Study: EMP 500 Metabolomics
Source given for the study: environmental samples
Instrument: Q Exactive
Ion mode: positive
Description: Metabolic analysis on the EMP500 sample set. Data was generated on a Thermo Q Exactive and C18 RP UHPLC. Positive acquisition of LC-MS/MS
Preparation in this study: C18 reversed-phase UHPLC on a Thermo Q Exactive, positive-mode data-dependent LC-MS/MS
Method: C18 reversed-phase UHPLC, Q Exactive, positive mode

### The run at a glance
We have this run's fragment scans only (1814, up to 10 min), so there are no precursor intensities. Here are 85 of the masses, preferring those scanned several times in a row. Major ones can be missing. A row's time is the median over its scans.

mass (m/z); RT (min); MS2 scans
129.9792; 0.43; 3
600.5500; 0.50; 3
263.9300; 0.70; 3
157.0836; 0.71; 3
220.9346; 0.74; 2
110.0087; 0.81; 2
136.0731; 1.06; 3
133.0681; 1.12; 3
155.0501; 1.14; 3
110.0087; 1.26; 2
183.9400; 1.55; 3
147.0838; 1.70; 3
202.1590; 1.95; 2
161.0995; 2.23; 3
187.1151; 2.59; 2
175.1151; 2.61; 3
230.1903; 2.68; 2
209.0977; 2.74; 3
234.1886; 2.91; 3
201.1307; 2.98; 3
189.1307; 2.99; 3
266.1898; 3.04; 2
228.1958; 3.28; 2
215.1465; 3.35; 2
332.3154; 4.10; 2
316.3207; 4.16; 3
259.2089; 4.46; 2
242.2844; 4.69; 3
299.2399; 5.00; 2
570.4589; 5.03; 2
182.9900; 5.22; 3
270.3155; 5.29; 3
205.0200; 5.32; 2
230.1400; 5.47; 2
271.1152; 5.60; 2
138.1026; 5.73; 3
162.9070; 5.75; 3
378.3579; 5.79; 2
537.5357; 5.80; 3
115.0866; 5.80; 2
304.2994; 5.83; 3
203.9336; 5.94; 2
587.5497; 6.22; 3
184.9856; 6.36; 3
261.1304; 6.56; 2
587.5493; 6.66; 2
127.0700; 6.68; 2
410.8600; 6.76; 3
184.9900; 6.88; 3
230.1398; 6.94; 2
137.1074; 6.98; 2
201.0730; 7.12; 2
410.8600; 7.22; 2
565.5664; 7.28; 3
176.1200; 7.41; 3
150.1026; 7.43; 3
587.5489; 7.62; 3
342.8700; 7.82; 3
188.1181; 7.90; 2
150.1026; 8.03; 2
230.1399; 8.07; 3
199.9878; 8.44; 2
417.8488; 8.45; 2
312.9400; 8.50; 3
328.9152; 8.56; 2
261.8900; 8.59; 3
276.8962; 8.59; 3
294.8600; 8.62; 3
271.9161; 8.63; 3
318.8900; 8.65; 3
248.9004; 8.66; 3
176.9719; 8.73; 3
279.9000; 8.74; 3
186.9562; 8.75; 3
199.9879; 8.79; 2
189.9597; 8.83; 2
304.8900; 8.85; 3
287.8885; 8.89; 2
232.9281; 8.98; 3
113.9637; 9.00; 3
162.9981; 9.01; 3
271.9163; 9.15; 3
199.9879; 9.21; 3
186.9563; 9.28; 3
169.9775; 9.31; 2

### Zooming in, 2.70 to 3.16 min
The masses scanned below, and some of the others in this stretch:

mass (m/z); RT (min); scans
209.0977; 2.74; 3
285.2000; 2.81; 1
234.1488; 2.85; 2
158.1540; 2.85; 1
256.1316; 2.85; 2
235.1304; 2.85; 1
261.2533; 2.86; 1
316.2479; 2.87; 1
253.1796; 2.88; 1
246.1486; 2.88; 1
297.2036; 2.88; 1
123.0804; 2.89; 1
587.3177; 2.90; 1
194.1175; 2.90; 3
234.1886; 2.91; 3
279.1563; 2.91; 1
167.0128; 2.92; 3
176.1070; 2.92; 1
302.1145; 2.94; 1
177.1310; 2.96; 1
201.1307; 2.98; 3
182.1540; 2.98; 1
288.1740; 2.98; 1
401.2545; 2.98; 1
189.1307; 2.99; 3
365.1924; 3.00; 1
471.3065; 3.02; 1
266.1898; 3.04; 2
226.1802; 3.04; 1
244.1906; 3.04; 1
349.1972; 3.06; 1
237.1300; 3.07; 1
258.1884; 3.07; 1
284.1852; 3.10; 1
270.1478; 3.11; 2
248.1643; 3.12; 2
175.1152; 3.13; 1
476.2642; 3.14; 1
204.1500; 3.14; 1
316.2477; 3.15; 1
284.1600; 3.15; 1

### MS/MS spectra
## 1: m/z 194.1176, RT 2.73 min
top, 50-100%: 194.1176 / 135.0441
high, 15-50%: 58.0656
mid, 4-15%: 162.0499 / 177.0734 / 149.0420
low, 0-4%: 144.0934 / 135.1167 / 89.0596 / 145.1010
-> Ion C11H16NO2+, likely [M]+ of C11H16NO2; structure open. (p = 0.84).
Ranked candidates for C11H16NO2 [M]+:
  (4-carboxyphenyl)methyl-trimethylazanium, C[N+](C)(C)Cc1ccc(C(=O)O)cc1 0.57
  (3-carboxyphenyl)methyl-trimethylazanium, C[N+](C)(C)Cc1cccc(C(=O)O)c1 0.06
  none of these 0.37
Peak assignments:
  58.0656: C3H8N+ loss of C8H8O2
  135.0441: C8H7O2+ loss of C3H9N
  135.1167: C10H15+ loss of CHNO2
  194.1176: C11H16NO2+ precursor

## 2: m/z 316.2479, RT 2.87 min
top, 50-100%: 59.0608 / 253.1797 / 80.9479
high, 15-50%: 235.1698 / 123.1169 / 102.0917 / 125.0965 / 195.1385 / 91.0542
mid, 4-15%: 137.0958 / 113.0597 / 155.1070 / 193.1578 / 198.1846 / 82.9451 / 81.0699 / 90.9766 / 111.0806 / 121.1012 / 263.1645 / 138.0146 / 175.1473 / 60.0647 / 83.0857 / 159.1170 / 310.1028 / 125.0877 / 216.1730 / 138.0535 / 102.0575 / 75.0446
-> Composition C17H34NO4+; not identified further. (p = 0.94).
Peak assignments:
  75.0446: C3H7O2+
  81.0699: C6H9+
  83.0857: C6H11+
  91.0542: C7H7+
  111.0806: C7H11O+
  113.0597: C6H9O2+
  121.1012: C9H13+
  123.1169: C9H15+ loss of C8H19NO4
  125.0965: C8H13O+ loss of C9H21NO3
  137.0958: C9H13O+
  155.1070: C9H15O2+ loss of C8H19NO2
  159.1170: C12H15+
  198.1846: C12H24NO+ loss of C5H10O3
  235.1698: C15H23O2+
  253.1797: C15H25O3+

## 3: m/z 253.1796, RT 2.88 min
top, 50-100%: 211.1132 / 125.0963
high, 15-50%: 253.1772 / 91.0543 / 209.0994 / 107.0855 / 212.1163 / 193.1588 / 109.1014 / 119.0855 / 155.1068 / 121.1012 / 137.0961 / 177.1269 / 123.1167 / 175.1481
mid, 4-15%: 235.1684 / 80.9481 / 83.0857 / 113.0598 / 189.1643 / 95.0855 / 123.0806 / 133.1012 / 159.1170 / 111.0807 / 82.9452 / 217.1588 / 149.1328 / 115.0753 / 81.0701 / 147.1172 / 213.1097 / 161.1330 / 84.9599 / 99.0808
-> Ion C15H25O3+, likely [M+H]+ of C15H24O3; structure open. (p = 0.92).
Peak assignments:
  81.0701: C6H9+ loss of C9H16O3
  83.0857: C6H11+ loss of C9H14O3
  91.0543: C7H7+ loss of C8H18O3
  95.0855: C7H11+ loss of C8H14O3
  99.0808: C6H11O+ loss of C9H14O2
  107.0855: C8H11+ loss of C7H14O3
  109.1014: C8H13+ loss of C7H12O3
  111.0807: C7H11O+ loss of C8H14O2
  113.0598: C6H9O2+ loss of C9H16O
  115.0753: C6H11O2+ loss of C9H14O
  119.0855: C9H11+ loss of C6H14O3
  121.1012: C9H13+ loss of C6H12O3
  123.0806: C8H11O+ loss of C7H14O2
  123.1167: C9H15+ loss of C6H10O3
  125.0963: C8H13O+ loss of C7H12O2
  133.1012: C10H13+ loss of C5H12O3
  137.0961: C9H13O+ loss of C6H12O2
  147.1172: C11H15+ loss of C4H10O3
  149.1328: C11H17+ loss of C4H8O3
  155.1068: C9H15O2+ loss of C6H10O
  159.1170: C12H15+
  161.1330: C12H17+ loss of C3H8O3
  175.1481: C13H19+ loss of C2H6O3
  177.1269: C12H17O+ loss of C3H8O2
  189.1643: C14H21+ loss of CH2O2 + H2O
  193.1588: C13H21O+ loss of C2H4O2
  217.1588: C15H21O+ loss of 2 H2O
  235.1684: C15H23O2+ loss of H2O
  253.1772: C15H25O3+ precursor

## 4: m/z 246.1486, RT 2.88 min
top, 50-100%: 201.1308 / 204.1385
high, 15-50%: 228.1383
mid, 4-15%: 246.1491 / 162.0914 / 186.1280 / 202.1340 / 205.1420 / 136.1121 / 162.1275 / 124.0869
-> Ion C15H20NO2+, likely [M+H]+ of C15H19NO2; structure open. (p = 0.80).
Peak assignments:
  136.1121: C9H14N+ loss of C6H6O2
  162.0914: C10H12NO+ loss of C5H8O
  162.1275: C11H16N+ loss of C4H4O2
  186.1280: C13H16N+ loss of C2H4O2
  204.1385: C13H18NO+ loss of C2H2O
  228.1383: C15H18NO+ loss of H2O
  246.1491: C15H20NO2+ precursor

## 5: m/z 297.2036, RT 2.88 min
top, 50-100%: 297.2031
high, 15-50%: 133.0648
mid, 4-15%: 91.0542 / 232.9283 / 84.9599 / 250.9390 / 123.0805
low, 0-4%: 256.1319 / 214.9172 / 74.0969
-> Small ions: 91.0542 C7H7+. Possible markers: 91.0542 (benzyl or tropylium).

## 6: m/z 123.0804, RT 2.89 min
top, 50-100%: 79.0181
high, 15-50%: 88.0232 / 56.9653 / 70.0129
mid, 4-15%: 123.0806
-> Ion C8H11O+, likely [M+H]+ of C8H10O; structure open. A better scan would help confirm this. (p = 0.90).
Peak assignments:
  79.0181: C5H3O+ loss of C3H8
  123.0806: C8H11O+ precursor

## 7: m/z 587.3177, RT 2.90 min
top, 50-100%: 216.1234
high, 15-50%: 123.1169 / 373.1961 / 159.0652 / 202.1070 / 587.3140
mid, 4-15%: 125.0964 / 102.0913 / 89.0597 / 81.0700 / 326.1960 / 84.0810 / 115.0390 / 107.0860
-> Tentative composition C29H43N6O7+. The call may need more than this one scan. (p = 0.54).
Peak assignments:
  81.0700: C6H9+
  84.0810: C5H10N+
  102.0913: C5H12NO+
  107.0860: C8H11+
  115.0390: C5H7O3+
  123.1169: C9H15+
  125.0964: C8H13O+
  159.0652: C7H11O4+
  202.1070: C9H16NO4+
  373.1961: C17H29N2O7+
  587.3140: C29H43N6O7+ precursor

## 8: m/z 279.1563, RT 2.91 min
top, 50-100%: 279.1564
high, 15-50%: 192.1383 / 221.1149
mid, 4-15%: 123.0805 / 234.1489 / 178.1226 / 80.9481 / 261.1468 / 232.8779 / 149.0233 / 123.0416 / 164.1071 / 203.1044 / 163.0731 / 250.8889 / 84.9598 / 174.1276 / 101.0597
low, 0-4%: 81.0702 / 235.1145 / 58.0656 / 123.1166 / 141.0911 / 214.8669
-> Tentative composition C14H24NaO4+. This ion alone may not settle the call.

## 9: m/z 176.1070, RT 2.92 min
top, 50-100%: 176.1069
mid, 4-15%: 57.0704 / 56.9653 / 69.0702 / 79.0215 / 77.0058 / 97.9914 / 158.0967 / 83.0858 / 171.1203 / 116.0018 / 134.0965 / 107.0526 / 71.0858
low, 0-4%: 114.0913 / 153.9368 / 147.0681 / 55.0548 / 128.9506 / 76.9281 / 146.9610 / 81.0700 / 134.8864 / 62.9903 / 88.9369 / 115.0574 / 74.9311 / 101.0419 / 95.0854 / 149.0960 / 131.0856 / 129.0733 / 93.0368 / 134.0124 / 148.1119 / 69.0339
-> Ion C11H14NO+, likely [M+H]+ of C11H13NO; structure open.

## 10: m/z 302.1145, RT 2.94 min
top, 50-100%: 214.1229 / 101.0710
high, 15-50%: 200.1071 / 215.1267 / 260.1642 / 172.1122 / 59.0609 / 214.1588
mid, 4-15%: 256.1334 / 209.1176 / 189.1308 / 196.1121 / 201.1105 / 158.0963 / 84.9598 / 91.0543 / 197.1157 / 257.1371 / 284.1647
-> Small ions: 172.1122 C12H14N+, 158.0963 C11H12N+, 101.0710 C4H9N2O+, 91.0543 C7H7+, 59.0609 C2H7N2+.

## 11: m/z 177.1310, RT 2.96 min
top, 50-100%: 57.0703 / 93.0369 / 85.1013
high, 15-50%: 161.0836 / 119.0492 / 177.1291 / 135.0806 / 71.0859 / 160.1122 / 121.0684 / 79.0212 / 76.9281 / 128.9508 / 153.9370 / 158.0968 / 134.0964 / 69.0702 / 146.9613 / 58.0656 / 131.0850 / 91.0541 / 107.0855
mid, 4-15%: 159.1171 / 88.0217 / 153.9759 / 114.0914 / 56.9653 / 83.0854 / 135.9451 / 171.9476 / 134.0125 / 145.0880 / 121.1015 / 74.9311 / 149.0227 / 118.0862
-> Ion C9H21OS+, likely [M+H]+ of C9H20OS; structure open.

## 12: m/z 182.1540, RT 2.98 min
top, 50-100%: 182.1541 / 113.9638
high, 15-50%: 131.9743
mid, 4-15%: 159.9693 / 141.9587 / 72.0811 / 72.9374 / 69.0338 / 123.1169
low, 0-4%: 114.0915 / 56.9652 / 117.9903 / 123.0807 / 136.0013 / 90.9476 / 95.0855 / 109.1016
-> Composition C11H20NO+; not identified further. This ion alone may not settle the call.

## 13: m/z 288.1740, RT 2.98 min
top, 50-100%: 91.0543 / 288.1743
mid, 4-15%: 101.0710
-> Tentative composition C21H22N+. (p = 0.79).
Peak assignments:
  91.0543: C7H7+ loss of C14H15N
  288.1743: C21H22N+ precursor

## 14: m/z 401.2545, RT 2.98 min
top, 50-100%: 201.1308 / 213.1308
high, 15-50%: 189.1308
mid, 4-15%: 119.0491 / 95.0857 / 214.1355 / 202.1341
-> Possibly a dimer of the ion at 201.1308. Small ions: 95.0857 C7H11+. Ranked ion formulas (unconfirmed): C22H41O2S2+, score 0.26.

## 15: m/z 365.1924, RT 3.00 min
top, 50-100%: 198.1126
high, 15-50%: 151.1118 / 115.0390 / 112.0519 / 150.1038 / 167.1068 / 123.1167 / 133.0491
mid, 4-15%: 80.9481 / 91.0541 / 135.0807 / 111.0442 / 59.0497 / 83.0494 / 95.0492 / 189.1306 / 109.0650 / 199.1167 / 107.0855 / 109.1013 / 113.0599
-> Small ions: 123.1167 C9H15+, 115.0390 C5H7O3+, 107.0855 C8H11+, 91.0541 C7H7+, 59.0497 C3H7O+. Ranked ion formulas (unconfirmed): C15H29N2O8+, score 0.20.

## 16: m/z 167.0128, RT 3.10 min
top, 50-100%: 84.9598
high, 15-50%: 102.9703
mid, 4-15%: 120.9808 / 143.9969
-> Probably not a sample metabolite as such: calcium adduct ion, CaC5H7N2O2+. (p = 0.89)

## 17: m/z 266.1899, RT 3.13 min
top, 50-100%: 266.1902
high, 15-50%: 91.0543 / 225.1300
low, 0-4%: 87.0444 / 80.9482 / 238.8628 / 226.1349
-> Tentative composition C19H24N+. (p = 0.65).
Peak assignments:
  91.0543: C7H7+ loss of C12H17N
  266.1902: C19H24N+ precursor

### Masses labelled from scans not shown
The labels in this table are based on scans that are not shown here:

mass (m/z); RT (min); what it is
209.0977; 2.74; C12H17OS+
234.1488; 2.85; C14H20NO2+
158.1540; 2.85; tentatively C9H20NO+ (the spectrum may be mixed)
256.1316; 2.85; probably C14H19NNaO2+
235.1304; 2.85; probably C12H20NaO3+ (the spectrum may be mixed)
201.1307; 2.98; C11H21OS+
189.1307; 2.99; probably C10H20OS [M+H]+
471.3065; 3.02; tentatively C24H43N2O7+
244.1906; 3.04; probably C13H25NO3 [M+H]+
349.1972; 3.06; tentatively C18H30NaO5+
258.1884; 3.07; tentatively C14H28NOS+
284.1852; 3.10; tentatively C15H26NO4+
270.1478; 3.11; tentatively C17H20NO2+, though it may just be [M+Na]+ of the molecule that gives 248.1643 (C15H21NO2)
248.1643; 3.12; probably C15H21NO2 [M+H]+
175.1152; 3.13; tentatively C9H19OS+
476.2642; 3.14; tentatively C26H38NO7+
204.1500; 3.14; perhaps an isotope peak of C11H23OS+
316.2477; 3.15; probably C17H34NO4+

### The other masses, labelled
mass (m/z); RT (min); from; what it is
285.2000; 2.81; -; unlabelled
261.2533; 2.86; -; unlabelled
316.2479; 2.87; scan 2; C17H34NO4+
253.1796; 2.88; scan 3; probably C15H24O3 [M+H]+
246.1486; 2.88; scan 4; probably C15H19NO2 [M+H]+
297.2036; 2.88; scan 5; unlabelled
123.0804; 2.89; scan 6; probably C8H10O [M+H]+
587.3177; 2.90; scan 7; tentatively C29H43N6O7+
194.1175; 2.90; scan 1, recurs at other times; probably C11H16NO2 [M]+ (perhaps background, or a peak's tail)
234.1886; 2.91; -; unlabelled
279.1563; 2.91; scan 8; tentatively C14H24NaO4+
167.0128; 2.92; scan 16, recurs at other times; probably a calcium adduct ion (perhaps background, or a peak's tail)
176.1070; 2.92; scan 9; probably C11H13NO [M+H]+
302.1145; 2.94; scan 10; unlabelled
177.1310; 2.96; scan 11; probably C9H20OS [M+H]+
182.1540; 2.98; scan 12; probably C11H20NO+
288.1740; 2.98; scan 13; tentatively C21H22N+
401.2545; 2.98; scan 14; unlabelled
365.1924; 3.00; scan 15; unlabelled
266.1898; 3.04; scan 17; tentatively C19H24N+
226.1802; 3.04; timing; probably [M+H-H2O]+ of the molecule that gives 244.1906 (C13H25NO3)
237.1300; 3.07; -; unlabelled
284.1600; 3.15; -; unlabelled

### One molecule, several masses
- At 3.04 min, 2 masses probably come from one molecule, C13H25NO3: 244.1906 [M+H]+ and 226.1802 [M+H-H2O]+.